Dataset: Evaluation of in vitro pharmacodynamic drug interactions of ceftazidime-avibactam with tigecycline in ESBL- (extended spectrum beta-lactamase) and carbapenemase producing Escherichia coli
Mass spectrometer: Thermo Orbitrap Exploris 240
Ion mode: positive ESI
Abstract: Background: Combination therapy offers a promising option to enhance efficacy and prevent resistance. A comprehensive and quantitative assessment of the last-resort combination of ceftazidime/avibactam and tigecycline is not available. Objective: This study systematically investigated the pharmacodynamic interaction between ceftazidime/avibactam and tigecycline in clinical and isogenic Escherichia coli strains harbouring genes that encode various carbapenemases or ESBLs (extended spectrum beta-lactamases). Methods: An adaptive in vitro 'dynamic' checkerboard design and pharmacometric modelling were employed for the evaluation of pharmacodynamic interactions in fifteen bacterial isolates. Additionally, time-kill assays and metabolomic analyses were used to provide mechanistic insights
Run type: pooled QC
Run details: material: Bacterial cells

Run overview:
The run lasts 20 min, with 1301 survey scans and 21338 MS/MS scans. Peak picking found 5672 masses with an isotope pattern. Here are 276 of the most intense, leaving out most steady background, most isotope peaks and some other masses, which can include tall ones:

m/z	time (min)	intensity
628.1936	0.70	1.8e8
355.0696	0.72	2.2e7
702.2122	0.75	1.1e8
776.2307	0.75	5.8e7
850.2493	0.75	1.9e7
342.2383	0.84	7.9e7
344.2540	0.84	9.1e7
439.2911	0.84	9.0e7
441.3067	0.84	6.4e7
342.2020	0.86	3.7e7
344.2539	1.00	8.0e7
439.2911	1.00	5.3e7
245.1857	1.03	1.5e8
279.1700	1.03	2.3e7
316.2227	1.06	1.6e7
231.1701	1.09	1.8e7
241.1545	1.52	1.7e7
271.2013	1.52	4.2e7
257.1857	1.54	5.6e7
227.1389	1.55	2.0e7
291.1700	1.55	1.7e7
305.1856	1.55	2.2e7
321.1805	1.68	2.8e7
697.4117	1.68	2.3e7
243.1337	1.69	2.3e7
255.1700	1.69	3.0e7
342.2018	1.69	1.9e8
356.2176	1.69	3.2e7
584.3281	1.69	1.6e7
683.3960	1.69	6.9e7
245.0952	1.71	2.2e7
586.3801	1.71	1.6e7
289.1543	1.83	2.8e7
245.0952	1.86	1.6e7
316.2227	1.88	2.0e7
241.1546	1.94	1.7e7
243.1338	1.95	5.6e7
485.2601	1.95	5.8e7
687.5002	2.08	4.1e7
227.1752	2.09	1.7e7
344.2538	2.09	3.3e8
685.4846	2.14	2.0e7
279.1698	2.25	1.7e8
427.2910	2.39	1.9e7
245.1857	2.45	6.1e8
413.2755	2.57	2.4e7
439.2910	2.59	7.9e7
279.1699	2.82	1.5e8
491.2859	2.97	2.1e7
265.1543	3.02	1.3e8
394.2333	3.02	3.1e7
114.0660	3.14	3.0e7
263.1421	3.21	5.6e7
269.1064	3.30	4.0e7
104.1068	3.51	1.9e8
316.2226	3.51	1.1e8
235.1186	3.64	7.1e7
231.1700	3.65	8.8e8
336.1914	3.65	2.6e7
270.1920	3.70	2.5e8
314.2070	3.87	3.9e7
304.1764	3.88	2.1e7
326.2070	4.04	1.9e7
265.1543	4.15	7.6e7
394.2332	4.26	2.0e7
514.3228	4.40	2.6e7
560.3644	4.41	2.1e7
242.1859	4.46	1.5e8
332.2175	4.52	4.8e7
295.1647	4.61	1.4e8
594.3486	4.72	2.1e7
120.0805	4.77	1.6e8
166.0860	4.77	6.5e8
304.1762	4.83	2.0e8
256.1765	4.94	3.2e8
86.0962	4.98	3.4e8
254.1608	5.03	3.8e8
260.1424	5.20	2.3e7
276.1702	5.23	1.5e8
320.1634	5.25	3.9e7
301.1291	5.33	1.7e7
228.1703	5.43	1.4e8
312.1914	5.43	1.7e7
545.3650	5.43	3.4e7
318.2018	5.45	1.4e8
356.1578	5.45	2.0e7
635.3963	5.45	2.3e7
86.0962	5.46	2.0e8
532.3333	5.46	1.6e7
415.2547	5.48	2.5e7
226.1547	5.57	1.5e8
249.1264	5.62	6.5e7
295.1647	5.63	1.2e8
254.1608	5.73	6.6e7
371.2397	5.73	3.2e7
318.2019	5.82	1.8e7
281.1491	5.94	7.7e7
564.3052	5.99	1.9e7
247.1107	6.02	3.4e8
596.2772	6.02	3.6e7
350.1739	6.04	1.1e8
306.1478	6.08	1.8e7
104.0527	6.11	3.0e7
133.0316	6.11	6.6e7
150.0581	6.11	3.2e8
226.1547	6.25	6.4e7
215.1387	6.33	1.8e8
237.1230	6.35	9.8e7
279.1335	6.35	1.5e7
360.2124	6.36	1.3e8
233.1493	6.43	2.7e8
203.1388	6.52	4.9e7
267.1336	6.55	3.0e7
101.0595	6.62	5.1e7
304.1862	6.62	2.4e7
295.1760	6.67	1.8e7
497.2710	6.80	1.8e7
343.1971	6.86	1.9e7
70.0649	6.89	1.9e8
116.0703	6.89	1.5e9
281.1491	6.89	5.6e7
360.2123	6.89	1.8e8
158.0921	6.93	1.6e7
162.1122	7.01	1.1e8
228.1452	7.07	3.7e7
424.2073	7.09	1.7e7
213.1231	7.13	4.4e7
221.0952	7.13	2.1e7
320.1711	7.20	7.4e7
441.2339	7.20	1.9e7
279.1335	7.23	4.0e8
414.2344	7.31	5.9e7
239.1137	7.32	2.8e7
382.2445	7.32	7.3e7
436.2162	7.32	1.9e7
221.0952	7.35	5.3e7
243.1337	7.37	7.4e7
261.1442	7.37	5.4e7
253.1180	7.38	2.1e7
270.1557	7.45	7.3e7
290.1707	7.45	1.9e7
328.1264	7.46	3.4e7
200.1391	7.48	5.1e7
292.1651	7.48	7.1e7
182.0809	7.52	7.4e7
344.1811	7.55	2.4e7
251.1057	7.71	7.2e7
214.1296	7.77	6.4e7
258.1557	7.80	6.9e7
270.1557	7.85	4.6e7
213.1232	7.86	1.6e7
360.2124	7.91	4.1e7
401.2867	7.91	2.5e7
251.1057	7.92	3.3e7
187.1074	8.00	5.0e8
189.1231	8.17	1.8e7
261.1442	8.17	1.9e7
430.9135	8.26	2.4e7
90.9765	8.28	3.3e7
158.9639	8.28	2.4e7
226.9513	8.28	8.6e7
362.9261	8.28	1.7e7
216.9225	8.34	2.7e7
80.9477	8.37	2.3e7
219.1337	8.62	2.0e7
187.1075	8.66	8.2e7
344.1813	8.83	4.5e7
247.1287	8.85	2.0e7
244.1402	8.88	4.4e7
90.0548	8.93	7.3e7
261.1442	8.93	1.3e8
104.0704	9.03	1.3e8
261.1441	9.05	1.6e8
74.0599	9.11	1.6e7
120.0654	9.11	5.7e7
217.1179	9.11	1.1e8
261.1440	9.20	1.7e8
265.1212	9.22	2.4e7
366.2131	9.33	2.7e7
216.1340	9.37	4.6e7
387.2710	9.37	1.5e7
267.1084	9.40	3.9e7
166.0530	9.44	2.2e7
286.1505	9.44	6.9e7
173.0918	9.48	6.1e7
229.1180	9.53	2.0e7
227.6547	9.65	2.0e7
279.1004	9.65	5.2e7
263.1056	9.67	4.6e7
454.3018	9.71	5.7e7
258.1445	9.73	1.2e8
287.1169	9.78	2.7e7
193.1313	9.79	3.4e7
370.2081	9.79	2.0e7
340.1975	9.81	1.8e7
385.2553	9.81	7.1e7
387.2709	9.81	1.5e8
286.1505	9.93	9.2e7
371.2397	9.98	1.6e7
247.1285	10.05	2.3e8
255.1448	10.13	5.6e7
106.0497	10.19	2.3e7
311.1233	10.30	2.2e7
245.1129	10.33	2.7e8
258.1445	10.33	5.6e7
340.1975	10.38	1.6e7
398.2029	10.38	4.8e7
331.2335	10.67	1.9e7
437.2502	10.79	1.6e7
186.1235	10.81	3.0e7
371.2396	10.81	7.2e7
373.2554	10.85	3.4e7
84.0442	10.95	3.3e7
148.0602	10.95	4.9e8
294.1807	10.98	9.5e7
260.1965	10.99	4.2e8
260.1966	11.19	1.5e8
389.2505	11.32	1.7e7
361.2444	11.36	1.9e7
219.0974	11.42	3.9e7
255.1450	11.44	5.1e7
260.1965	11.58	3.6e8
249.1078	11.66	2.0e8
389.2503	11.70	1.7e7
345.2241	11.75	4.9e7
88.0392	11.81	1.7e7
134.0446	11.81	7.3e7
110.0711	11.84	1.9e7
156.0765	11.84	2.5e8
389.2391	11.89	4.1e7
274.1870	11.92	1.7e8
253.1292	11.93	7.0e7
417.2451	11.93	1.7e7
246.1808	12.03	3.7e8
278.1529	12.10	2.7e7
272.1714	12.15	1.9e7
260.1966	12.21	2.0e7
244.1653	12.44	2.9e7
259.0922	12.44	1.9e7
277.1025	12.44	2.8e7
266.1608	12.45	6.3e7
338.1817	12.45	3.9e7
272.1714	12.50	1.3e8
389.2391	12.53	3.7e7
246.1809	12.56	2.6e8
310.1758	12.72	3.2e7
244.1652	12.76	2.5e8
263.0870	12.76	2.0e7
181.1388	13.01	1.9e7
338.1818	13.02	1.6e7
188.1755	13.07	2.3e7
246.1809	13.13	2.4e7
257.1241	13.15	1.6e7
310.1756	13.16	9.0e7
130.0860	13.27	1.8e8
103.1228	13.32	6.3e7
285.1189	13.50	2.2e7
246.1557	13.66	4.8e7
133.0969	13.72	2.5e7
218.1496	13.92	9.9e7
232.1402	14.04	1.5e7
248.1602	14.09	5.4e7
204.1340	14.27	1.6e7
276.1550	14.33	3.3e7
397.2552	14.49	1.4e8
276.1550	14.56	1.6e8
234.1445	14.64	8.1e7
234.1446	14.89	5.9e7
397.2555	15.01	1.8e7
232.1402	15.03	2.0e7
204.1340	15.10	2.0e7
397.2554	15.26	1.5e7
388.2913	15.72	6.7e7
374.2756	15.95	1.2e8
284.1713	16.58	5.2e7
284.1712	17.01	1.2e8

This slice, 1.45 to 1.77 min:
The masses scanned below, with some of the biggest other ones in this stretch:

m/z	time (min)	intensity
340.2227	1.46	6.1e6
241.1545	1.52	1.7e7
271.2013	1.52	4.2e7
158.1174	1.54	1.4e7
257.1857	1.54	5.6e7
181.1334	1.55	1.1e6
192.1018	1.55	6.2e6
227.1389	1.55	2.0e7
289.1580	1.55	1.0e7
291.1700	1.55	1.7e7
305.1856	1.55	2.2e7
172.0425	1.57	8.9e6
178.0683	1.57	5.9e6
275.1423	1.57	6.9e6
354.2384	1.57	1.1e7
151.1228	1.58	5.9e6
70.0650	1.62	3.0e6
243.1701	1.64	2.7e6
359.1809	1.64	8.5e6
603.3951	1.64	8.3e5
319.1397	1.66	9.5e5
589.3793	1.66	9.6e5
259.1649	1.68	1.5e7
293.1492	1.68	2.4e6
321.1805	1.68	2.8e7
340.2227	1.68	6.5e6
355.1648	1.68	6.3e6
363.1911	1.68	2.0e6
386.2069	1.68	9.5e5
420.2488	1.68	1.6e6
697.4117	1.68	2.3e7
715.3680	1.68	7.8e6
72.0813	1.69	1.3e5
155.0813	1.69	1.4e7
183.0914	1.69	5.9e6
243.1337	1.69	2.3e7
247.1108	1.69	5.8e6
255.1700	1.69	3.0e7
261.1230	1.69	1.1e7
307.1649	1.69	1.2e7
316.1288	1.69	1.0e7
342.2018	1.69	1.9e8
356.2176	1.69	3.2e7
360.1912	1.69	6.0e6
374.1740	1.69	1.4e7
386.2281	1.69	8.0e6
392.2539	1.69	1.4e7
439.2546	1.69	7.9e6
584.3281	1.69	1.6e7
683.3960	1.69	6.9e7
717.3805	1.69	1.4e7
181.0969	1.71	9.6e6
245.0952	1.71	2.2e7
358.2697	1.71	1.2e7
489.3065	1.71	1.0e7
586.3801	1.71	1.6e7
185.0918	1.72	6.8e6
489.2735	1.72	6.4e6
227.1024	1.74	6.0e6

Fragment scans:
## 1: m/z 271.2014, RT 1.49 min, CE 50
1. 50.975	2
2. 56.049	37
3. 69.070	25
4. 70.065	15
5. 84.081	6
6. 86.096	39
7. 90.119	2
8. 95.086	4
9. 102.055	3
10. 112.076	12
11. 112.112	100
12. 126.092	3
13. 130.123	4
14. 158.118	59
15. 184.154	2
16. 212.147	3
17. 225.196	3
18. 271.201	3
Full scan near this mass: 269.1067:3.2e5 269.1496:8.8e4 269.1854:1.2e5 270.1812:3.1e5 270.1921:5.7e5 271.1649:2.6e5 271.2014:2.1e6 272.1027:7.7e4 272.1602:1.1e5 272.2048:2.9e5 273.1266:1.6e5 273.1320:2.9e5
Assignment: Likely formula C14H26N2O3 ([M+H]+, ion C14H27N2O3+). Confidence 0.84.
Peaks: 56.049 = C3H6N+ | 69.070 = C5H9+ | 70.065 = C4H8N+ | 84.081 = C5H10N+ | 86.096 = C5H12N+ | 95.086 = C7H11+ | 112.076 = C6H10NO+ | 112.112 = C7H14N+ | 158.118 = C8H16NO2+ | 271.201 = C14H27N2O3+ precursor

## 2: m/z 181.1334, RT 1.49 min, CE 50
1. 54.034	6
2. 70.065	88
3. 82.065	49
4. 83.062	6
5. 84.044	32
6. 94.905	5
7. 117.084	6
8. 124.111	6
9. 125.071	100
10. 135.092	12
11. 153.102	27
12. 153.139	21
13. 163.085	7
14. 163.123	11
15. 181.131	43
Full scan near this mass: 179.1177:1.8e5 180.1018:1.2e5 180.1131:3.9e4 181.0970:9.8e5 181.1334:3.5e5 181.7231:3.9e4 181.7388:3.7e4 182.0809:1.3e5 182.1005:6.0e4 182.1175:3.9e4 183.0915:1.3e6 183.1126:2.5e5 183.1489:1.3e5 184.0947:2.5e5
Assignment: Composition C10H17N2O+; not identified further. Confidence 0.99.
Peaks: 54.034 = C3H4N+ | 70.065 = C4H8N+ | 82.065 = C5H8N+ loss of C5H9NO | 84.044 = C4H6NO+ loss of C6H11N | 124.111 = C8H14N+ loss of C2H3NO | 125.071 = C6H9N2O+ loss of C4H8 | 135.092 = C8H11N2+ loss of C2H6O | 153.102 = C8H13N2O+ loss of C2H4 | 153.139 = C9H17N2+ loss of CO | 163.123 = C10H15N2+ loss of H2O

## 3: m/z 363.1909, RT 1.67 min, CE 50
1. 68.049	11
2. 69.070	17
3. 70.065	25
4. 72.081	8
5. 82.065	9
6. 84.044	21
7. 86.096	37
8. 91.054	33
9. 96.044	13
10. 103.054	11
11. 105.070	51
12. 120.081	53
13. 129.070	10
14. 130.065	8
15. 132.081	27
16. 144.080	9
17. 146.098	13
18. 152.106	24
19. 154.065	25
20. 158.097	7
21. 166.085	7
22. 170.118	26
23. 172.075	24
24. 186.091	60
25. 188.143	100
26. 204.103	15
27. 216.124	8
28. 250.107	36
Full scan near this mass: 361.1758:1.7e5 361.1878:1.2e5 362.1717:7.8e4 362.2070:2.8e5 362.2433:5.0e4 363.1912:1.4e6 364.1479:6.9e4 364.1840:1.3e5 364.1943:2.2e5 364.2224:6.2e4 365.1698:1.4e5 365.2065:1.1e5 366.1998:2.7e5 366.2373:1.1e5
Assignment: Best ion formula, uncertain: C19H27N2O5+. Confidence 0.82.
Peaks: 68.049 = C4H6N+ | 69.070 = C5H9+ | 70.065 = C4H8N+ | 72.081 = C4H10N+ | 82.065 = C5H8N+ | 84.044 = C4H6NO+ | 86.096 = C5H12N+ | 91.054 = C7H7+ | 96.044 = C5H6NO+ | 103.054 = C8H7+ | 105.070 = C8H9+ | 120.081 = C8H10N+ | 129.070 = C10H9+ | 130.065 = C9H8N+ | 132.081 = C9H10N+ | 144.080 = C10H10N+ | 152.106 = C9H14NO+ | 154.065 = C11H8N+ | 158.097 = C11H12N+ | 166.085 = C9H12NO2+ | 170.118 = C9H16NO2+ | 172.075 = C11H10NO+ | 186.091 = C12H12NO+ | 188.143 = C13H18N+ | 250.107 = C13H16NO4+

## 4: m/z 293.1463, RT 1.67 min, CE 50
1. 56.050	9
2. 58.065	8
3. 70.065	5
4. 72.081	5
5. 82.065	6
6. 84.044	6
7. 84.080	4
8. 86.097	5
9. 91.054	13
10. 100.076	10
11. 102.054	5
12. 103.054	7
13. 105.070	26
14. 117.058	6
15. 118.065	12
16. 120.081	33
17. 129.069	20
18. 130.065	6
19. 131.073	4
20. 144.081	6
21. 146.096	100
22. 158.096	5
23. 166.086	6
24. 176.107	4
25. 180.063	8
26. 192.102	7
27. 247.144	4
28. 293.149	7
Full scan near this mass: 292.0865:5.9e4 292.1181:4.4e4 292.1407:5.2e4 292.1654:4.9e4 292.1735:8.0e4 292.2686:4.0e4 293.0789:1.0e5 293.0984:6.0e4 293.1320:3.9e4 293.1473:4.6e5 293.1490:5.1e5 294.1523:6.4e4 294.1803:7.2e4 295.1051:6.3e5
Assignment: Likely formula C13H22N2O4 ([M+Na]+, ion C13H22N2NaO4+). This ion alone may not settle the call. Confidence 0.89. The spectrum may be mixed.
Peaks: 56.050 = C3H6N+ | 58.065 = C3H8N+ | 70.065 = C4H8N+ | 72.081 = C4H10N+ | 82.065 = C5H8N+ | 84.044 = C4H6NO+ | 86.097 = C5H12N+ | 91.054 = C7H7+ | 100.076 = C5H10NO+ | 102.054 = C4H8NO2+ | 103.054 = C8H7+ | 105.070 = C8H9+ | 118.065 = C8H8N+ | 120.081 = C8H10N+ | 129.069 = C10H9+ | 130.065 = C9H8N+ | 144.081 = C10H10N+ | 146.096 = C10H12N+ | 158.096 = C11H12N+ | 166.086 = C9H12NO2+ | 176.107 = C11H14NO+ | 180.063 = C7H11NNaO3+ | 192.102 = C11H14NO2+ | 293.149 = C13H22N2NaO4+ precursor

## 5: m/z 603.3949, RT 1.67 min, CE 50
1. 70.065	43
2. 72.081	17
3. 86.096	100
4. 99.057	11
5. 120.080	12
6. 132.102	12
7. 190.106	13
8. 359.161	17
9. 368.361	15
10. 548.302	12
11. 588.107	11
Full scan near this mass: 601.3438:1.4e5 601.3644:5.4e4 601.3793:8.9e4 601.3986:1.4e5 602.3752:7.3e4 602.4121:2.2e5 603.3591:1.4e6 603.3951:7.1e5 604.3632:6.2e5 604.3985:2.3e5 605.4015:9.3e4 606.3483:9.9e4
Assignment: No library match. No formula scored well. Small ions: 132.102 C6H14NO2+, 86.096 C5H12N+, 72.081 C4H10N+, 70.065 C4H8N+. Often a marker: 86.096 (leucine or isoleucine immonium), 70.065 (proline immonium); isomers are possible. The spectrum may be mixed.

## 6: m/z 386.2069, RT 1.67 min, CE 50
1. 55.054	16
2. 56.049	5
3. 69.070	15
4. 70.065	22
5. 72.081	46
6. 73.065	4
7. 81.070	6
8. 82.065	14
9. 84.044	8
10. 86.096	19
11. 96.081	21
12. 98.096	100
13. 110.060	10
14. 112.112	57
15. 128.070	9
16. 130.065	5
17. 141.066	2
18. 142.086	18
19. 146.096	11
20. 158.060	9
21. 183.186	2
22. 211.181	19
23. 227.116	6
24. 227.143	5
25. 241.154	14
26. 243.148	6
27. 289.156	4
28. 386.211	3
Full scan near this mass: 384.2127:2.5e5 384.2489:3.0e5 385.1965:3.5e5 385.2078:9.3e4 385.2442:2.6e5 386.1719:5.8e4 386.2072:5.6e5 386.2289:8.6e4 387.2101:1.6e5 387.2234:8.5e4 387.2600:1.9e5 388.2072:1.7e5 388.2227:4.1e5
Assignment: Likely formula C21H27N3O4 ([M+H]+, ion C21H28N3O4+). Confidence 0.73.
Peaks: 55.054 = C4H7+ | 56.049 = C3H6N+ | 69.070 = C5H9+ | 70.065 = C4H8N+ | 72.081 = C4H10N+ | 81.070 = C6H9+ | 82.065 = C5H8N+ | 84.044 = C4H6NO+ | 86.096 = C5H12N+ | 96.081 = C6H10N+ | 98.096 = C6H12N+ | 110.060 = C6H8NO+ | 112.112 = C7H14N+ | 128.070 = C6H10NO2+ | 130.065 = C9H8N+ | 142.086 = C7H12NO2+ | 146.096 = C10H12N+ | 158.060 = C10H8NO+ | 211.181 = C12H23N2O+ | 227.143 = C16H19O+ | 241.154 = C12H21N2O3+ | 243.148 = C15H19N2O+ | 386.211 = C21H28N3O4+ precursor

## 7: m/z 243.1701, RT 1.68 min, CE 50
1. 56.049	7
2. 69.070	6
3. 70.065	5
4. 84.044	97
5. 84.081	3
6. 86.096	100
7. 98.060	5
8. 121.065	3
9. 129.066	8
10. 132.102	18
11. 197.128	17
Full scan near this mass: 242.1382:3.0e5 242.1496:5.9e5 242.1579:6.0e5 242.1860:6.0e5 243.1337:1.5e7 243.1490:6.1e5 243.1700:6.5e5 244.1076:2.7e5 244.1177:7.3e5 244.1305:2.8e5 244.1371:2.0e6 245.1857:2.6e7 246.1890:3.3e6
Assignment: Best ion formula, uncertain: C12H23N2O3+. Confidence 0.83. The spectrum may be mixed.
Peaks: 56.049 = C3H6N+ | 69.070 = C5H9+ | 70.065 = C4H8N+ | 84.044 = C4H6NO+ | 86.096 = C5H12N+ | 98.060 = C5H8NO+ | 129.066 = C5H9N2O2+ | 132.102 = C6H14NO2+ | 197.128 = C10H17N2O2+ loss of C2H6O

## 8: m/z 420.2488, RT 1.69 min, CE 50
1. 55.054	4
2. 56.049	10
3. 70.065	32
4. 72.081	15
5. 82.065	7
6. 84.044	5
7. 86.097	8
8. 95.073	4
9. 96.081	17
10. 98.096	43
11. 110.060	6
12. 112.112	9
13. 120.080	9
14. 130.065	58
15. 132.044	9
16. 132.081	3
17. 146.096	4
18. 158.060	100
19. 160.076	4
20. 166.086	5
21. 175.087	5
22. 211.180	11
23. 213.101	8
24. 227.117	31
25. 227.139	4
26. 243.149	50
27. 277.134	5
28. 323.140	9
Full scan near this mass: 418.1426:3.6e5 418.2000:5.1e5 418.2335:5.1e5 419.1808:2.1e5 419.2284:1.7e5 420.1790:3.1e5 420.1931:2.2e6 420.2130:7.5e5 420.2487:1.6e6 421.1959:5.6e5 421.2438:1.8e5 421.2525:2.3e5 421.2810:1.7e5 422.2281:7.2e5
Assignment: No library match. Formula candidates: C22H34N3O5+ 0.54. If right, neutral C22H33N3O5, [M+H]+. Under C22H34N3O5+: peaks explained: 243.149 C15H19N2O+, 227.117 C14H15N2O+, 213.101 C13H13N2O+, 211.180 C12H23N2O+, 175.087 C10H11N2O+, 166.086 C9H12NO2+, 160.076 C10H10NO+, 158.060 C10H8NO+, 146.096 C10H12N+, 132.044 C8H6NO+, 130.065 C9H8N+, 120.080 C8H10N+, 112.112 C7H14N+, 110.060 C6H8NO+, 98.096 C6H12N+, 96.081 C6H10N+, 86.097 C5H12N+, 84.044 C4H6NO+, 82.065 C5H8N+, 72.081 C4H10N+, 70.065 C4H8N+, 56.049 C3H6N+. The spectrum may be mixed.

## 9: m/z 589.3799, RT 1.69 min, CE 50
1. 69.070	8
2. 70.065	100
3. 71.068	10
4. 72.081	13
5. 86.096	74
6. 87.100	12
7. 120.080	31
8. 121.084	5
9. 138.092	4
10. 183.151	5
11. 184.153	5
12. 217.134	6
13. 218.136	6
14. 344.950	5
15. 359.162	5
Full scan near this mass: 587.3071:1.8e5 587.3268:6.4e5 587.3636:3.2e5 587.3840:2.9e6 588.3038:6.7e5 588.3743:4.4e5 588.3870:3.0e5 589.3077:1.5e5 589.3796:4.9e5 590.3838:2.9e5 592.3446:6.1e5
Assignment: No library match. Formula candidates: C28H53N4O9+ 0.24. Small ions: 120.080 C8H10N+, 86.096 C5H12N+, 72.081 C4H10N+, 70.065 C4H8N+, 69.070 C5H9+. Often a marker: 120.080 (phenylalanine immonium), 86.096 (leucine or isoleucine immonium), 70.065 (proline immonium); isomers are possible.

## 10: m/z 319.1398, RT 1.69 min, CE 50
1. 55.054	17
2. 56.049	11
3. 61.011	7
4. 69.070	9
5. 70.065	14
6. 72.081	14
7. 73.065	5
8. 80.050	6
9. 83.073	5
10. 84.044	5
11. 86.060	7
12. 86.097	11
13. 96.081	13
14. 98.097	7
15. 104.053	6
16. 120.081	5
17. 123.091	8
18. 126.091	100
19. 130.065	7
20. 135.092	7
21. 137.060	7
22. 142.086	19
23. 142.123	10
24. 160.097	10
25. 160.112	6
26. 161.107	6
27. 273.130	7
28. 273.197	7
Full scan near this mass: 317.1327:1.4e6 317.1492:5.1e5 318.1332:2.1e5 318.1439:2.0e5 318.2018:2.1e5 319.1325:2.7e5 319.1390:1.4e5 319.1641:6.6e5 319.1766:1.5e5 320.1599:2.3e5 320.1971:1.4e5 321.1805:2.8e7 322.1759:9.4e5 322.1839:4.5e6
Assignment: Best ion formula, uncertain: C15H19N4O4+. The call may need more than this one scan. Confidence 0.63. The spectrum may be mixed.
Peaks: 55.054 = C4H7+ | 56.049 = C3H6N+ | 69.070 = C5H9+ | 70.065 = C4H8N+ | 72.081 = C4H10N+ | 73.065 = C4H9O+ | 80.050 = C5H6N+ | 84.044 = C4H6NO+ | 86.060 = C4H8NO+ | 86.097 = C5H12N+ | 96.081 = C6H10N+ | 98.097 = C6H12N+ | 120.081 = C8H10N+ | 123.091 = C7H11N2+ | 126.091 = C7H12NO+ | 130.065 = C9H8N+ | 135.092 = C8H11N2+ | 137.060 = C8H9O2+ | 142.086 = C7H12NO2+ | 160.097 = C7H14NO3+ | 160.112 = C11H14N+ | 161.107 = C10H13N2+
Possible structures for C15H18N4O4 [M+H]+ (probability): YH dipeptide, NC(Cc1ccc(O)cc1)C(=O)NC(Cc1cnc[nH]1)C(=O)O (41%) | none of these (59%)

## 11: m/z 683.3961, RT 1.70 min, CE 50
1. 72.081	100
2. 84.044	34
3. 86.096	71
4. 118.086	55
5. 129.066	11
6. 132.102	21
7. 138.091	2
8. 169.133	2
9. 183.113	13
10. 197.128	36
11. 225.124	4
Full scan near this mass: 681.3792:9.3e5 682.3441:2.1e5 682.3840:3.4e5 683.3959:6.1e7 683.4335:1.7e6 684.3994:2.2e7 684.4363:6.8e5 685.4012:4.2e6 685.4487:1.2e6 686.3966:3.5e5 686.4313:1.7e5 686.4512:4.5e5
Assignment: Best ion formula, uncertain: C32H55N6O10+. Confidence 0.68.
Peaks: 72.081 = C4H10N+ | 84.044 = C4H6NO+ | 86.096 = C5H12N+ | 118.086 = C5H12NO2+ | 129.066 = C5H9N2O2+ | 132.102 = C6H14NO2+ | 183.113 = C9H15N2O2+ | 197.128 = C10H17N2O2+ | 225.124 = C11H17N2O3+

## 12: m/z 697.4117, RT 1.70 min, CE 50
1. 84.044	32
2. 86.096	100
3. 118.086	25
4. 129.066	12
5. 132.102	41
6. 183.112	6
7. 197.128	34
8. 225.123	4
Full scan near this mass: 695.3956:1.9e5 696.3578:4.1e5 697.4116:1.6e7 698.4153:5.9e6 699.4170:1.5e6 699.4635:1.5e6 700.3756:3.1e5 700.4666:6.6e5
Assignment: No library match. Formula candidates: C33H57N6O10+ 0.25; C32H61N2O14+ 0.21; C43H58N2O4P+ 0.15. Small ions: 132.102 C6H14NO2+, 129.066 C5H9N2O2+, 118.086 C5H12NO2+, 86.096 C5H12N+, 84.044 C4H6NO+. Often a marker: 86.096 (leucine or isoleucine immonium), 84.044 (glutamate or glutamine fragment); isomers are possible.

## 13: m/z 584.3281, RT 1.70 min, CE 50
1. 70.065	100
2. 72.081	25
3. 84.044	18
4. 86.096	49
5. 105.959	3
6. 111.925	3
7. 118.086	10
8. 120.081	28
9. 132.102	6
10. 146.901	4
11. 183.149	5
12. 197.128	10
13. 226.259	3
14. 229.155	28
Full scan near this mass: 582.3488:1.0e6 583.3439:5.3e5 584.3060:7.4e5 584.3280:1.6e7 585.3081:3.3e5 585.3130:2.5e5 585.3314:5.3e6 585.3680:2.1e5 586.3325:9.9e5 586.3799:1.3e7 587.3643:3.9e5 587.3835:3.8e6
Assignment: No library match. No formula scored well. Small ions: 132.102 C6H14NO2+, 120.081 C8H10N+, 118.086 C5H12NO2+, 86.096 C5H12N+, 84.044 C4H6NO+, 72.081 C4H10N+, 70.065 C4H8N+. Often a marker: 120.081 (phenylalanine immonium), 86.096 (leucine or isoleucine immonium), 84.044 (glutamate or glutamine fragment); isomers are possible.

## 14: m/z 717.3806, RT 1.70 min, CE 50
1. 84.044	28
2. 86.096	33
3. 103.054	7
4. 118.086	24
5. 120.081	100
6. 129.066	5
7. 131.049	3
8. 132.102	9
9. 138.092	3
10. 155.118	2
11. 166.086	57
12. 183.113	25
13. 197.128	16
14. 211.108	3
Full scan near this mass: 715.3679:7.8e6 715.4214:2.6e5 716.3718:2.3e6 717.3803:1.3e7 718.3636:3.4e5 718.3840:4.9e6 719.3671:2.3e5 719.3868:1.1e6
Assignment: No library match. No formula scored well. Small ions: 166.086 C9H12NO2+, 132.102 C6H14NO2+, 120.081 C8H10N+, 118.086 C5H12NO2+, 103.054 C8H7+, 86.096 C5H12N+, 84.044 C4H6NO+. Often a marker: 120.081 (phenylalanine immonium), 86.096 (leucine or isoleucine immonium), 84.044 (glutamate or glutamine fragment); isomers are possible.

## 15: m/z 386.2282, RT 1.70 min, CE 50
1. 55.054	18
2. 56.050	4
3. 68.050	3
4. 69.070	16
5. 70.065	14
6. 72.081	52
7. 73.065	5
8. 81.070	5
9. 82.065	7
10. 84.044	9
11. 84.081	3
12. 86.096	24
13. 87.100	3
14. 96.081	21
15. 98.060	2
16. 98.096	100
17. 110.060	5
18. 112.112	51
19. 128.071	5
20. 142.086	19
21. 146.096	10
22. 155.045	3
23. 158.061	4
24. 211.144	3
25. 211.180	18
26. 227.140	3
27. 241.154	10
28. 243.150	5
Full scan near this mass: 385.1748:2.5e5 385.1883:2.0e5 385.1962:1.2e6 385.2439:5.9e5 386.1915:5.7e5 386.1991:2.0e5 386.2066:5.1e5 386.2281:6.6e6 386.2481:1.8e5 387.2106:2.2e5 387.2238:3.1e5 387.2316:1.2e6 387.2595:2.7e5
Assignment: Best ion formula, uncertain: C18H32N3O6+. Confidence 0.61.
Peaks: 55.054 = C4H7+ | 69.070 = C5H9+ | 70.065 = C4H8N+ | 72.081 = C4H10N+ | 73.065 = C4H9O+ | 81.070 = C6H9+ | 82.065 = C5H8N+ | 84.044 = C4H6NO+ | 86.096 = C5H12N+ | 96.081 = C6H10N+ | 98.096 = C6H12N+ | 110.060 = C6H8NO+ | 112.112 = C7H14N+ | 128.071 = C6H10NO2+ | 142.086 = C7H12NO2+ | 146.096 = C10H12N+ | 158.061 = C10H8NO+ | 211.180 = C12H23N2O+ | 241.154 = C12H21N2O3+

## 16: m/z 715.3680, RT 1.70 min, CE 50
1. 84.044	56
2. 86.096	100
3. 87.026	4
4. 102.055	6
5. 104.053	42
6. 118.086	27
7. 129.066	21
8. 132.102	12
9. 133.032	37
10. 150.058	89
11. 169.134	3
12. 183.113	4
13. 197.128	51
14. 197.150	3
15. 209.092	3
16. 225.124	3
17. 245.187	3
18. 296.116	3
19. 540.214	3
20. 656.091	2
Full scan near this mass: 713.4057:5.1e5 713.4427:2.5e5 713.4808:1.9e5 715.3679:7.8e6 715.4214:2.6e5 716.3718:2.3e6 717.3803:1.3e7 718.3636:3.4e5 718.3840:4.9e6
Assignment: Best ion formula, uncertain: C32H55N6O10S+. Confidence 0.50.
Peaks: 84.044 = C4H6NO+ | 86.096 = C5H12N+ | 102.055 = C4H8NO2+ | 104.053 = C4H10NS+ | 118.086 = C5H12NO2+ | 129.066 = C5H9N2O2+ | 132.102 = C6H14NO2+ | 133.032 = C5H9O2S+ | 150.058 = C5H12NO2S+ | 183.113 = C9H15N2O2+ | 197.128 = C10H17N2O2+

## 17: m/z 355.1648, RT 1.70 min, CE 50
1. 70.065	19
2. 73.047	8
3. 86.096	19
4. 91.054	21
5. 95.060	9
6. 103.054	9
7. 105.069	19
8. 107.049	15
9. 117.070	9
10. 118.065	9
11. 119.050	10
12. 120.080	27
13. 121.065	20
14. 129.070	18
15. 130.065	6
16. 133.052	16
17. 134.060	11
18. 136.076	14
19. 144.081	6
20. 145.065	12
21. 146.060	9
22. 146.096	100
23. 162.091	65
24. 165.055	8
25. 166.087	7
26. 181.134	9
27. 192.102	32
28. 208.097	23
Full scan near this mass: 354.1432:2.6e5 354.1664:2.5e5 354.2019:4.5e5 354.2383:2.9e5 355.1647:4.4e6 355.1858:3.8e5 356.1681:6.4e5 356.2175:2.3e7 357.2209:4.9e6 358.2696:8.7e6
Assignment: Best ion formula, uncertain: C20H23N2O4+. Confidence 0.59.
Peaks: 70.065 = C4H8N+ | 86.096 = C5H12N+ | 91.054 = C7H7+ | 95.060 = C5H7N2+ | 103.054 = C8H7+ | 105.069 = C8H9+ | 107.049 = C7H7O+ | 117.070 = C9H9+ | 118.065 = C8H8N+ | 119.050 = C8H7O+ | 120.080 = C8H10N+ | 121.065 = C8H9O+ | 129.070 = C10H9+ | 130.065 = C9H8N+ | 133.052 = C8H7NO+• | 134.060 = C8H8NO+ | 136.076 = C8H10NO+ | 144.081 = C10H10N+ | 145.065 = C10H9O+ | 146.060 = C9H8NO+ | 146.096 = C10H12N+ | 162.091 = C10H12NO+ | 165.055 = C9H9O3+ | 166.087 = C9H12NO2+ | 181.134 = C10H17N2O+ | 192.102 = C11H14NO2+ | 208.097 = C11H14NO3+

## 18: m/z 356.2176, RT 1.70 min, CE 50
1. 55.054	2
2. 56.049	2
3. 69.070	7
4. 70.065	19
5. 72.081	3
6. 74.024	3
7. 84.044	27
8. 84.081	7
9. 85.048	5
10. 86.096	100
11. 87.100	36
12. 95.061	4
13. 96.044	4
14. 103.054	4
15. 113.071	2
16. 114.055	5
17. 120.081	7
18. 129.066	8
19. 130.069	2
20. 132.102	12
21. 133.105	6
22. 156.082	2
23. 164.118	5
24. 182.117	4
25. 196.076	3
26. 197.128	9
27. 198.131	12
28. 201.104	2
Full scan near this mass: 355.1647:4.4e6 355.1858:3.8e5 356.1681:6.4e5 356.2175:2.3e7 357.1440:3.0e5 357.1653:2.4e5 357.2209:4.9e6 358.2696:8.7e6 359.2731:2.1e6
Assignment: Likely formula C17H29N3O5 ([M+H]+, ion C17H30N3O5+). Confidence 0.74.
Peaks: 69.070 = C5H9+ | 70.065 = C4H8N+ | 84.044 = C4H6NO+ | 84.081 = C5H10N+ | 86.096 = C5H12N+ | 95.061 = C5H7N2+ | 96.044 = C5H6NO+ | 114.055 = C5H8NO2+ | 120.081 = C8H10N+ | 129.066 = C5H9N2O2+ | 132.102 = C6H14NO2+ | 164.118 = C9H14N3+ | 197.128 = C10H17N2O2+

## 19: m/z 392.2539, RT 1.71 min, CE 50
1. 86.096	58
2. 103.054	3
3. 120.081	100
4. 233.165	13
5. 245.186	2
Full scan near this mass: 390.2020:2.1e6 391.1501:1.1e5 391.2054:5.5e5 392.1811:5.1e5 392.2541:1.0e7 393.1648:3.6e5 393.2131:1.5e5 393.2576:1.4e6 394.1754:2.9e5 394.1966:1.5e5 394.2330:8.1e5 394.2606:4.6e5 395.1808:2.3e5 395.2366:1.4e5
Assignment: Tentatively Phe-Leu-Ile, CCC(C)C(NC(=O)C(CC(C)C)NC(=O)C(N)Cc1ccccc1)C(=O)O or a related isomer (C21H33N3O4, [M+H]+). Confidence 0.52.
Peaks: 86.096 = C5H12N+ | 120.081 = C8H10N+ | 233.165 = C14H21N2O+

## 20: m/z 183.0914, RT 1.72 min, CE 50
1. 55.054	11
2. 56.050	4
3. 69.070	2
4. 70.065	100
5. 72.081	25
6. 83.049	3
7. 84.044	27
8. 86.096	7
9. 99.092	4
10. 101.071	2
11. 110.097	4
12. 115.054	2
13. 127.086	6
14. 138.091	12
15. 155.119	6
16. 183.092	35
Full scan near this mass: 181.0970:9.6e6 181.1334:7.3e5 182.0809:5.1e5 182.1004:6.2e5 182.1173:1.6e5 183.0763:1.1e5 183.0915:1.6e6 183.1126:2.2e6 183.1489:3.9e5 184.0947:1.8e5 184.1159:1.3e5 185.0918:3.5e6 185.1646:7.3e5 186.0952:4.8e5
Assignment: Composition C12H11N2+; not identified further. The spectrum may be mixed.

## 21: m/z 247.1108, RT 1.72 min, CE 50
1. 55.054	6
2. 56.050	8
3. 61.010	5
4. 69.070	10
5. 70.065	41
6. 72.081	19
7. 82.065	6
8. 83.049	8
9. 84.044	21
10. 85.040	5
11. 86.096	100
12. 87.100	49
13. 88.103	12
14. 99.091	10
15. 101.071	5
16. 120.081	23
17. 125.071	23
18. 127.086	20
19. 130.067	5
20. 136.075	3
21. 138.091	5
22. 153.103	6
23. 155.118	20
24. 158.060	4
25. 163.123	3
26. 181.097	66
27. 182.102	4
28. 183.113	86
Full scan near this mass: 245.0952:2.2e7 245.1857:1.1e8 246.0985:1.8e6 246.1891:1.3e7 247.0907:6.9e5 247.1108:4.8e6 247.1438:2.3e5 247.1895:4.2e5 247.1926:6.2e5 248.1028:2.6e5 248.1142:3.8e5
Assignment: Best ion formula, uncertain: C10H19N2O3S+. Confidence 0.55.
Peaks: 55.054 = C4H7+ | 56.050 = C3H6N+ | 61.010 = C2H5S+ | 69.070 = C5H9+ | 70.065 = C4H8N+ | 72.081 = C4H10N+ | 82.065 = C5H8N+ | 83.049 = C5H7O+ | 84.044 = C4H6NO+ | 85.040 = C3H5N2O+ | 86.096 = C5H12N+ | 99.091 = C5H11N2+ | 101.071 = C4H9N2O+ | 120.081 = C8H10N+ | 125.071 = C6H9N2O+ | 127.086 = C6H11N2O+ | 138.091 = C8H12NO+ | 153.103 = C8H13N2O+ loss of C2H6O2S | 155.118 = C8H15N2O+ loss of C2H4O2S | 181.097 = C9H13N2O2+ | 183.113 = C9H15N2O2+ loss of CH4OS

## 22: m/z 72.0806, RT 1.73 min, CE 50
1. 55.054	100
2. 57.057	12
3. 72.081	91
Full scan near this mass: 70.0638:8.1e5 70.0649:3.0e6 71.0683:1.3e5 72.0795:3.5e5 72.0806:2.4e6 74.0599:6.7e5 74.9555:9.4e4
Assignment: Appears at about the same time as scan 6, which has this ion among its fragments, so it may be a piece formed before the scan. Going by this scan only: Composition C4H10N+; not identified further. Confidence 1.00.
Peaks: 55.054 = C4H7+ loss of NH3 | 72.081 = C4H10N+ precursor

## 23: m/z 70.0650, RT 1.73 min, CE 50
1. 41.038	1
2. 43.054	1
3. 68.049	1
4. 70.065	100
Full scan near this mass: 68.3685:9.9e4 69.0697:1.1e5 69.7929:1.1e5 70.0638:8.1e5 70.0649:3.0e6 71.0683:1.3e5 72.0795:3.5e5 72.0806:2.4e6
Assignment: Composition C4H8N+; not identified further. May be an in-source fragment. Confidence 0.99.
Peaks: 41.038 = C3H5+ loss of CH3N | 43.054 = C3H7+ loss of HCN | 70.065 = C4H8N+ precursor

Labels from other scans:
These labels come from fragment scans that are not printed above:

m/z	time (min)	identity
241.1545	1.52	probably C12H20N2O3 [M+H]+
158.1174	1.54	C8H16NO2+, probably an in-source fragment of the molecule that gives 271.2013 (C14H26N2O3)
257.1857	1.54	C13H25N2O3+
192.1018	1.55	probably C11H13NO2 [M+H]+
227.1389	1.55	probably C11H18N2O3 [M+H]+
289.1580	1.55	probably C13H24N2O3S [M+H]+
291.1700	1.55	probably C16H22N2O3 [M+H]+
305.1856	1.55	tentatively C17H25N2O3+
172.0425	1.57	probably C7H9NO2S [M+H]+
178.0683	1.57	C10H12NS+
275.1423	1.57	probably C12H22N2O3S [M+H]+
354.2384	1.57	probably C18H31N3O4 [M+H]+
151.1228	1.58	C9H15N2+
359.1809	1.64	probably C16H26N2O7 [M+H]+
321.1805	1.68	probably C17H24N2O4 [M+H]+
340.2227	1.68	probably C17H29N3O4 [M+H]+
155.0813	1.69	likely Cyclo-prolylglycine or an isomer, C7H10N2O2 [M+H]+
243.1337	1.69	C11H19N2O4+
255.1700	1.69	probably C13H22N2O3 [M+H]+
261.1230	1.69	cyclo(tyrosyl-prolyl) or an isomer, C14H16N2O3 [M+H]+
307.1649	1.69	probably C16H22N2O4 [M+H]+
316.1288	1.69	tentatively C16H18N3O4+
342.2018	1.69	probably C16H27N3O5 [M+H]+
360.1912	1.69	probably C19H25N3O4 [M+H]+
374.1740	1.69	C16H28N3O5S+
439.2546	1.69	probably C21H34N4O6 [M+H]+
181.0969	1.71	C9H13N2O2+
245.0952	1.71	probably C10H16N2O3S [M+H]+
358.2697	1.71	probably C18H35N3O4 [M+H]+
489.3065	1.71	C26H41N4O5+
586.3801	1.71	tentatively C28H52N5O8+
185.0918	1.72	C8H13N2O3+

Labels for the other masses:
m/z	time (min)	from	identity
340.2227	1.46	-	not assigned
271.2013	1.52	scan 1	probably C14H26N2O3 [M+H]+
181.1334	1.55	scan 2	C10H17N2O+
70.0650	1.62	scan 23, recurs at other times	C4H8N+ (perhaps background, or a peak's tail)
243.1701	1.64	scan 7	tentatively C12H23N2O3+ (the spectrum may be mixed)
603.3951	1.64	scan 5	not assigned
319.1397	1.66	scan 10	tentatively C15H19N4O4+ (the spectrum may be mixed)
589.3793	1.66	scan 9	not assigned
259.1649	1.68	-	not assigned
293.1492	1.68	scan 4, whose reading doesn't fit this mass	not assigned
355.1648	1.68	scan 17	tentatively C20H23N2O4+
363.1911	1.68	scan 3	tentatively C19H27N2O5+
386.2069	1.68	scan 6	probably C21H27N3O4 [M+H]+
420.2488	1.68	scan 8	not assigned
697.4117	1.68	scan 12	not assigned
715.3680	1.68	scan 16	tentatively C32H55N6O10S+
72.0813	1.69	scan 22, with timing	C4H10N+, probably an in-source fragment of the molecule that gives 386.2069 (C21H27N3O4)
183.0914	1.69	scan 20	probably C12H11N2+ (the spectrum may be mixed)
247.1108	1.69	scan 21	tentatively C10H19N2O3S+
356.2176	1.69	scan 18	probably C17H29N3O5 [M+H]+
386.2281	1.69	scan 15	tentatively C18H32N3O6+
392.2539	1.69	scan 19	tentatively Phe-Leu-Ile or an isomer, C21H33N3O4 [M+H]+
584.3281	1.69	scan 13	not assigned
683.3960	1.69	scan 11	tentatively C32H55N6O10+
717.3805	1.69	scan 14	not assigned
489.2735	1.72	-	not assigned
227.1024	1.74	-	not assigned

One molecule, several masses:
- At 1.52 min, 2 masses probably come from one molecule, C14H26N2O3: 271.2013 [M+H]+ and 158.1174 fragment.
- At 1.68 min, 2 masses probably come from one molecule, C21H27N3O4: 386.2069 [M+H]+ and 72.0813 fragment.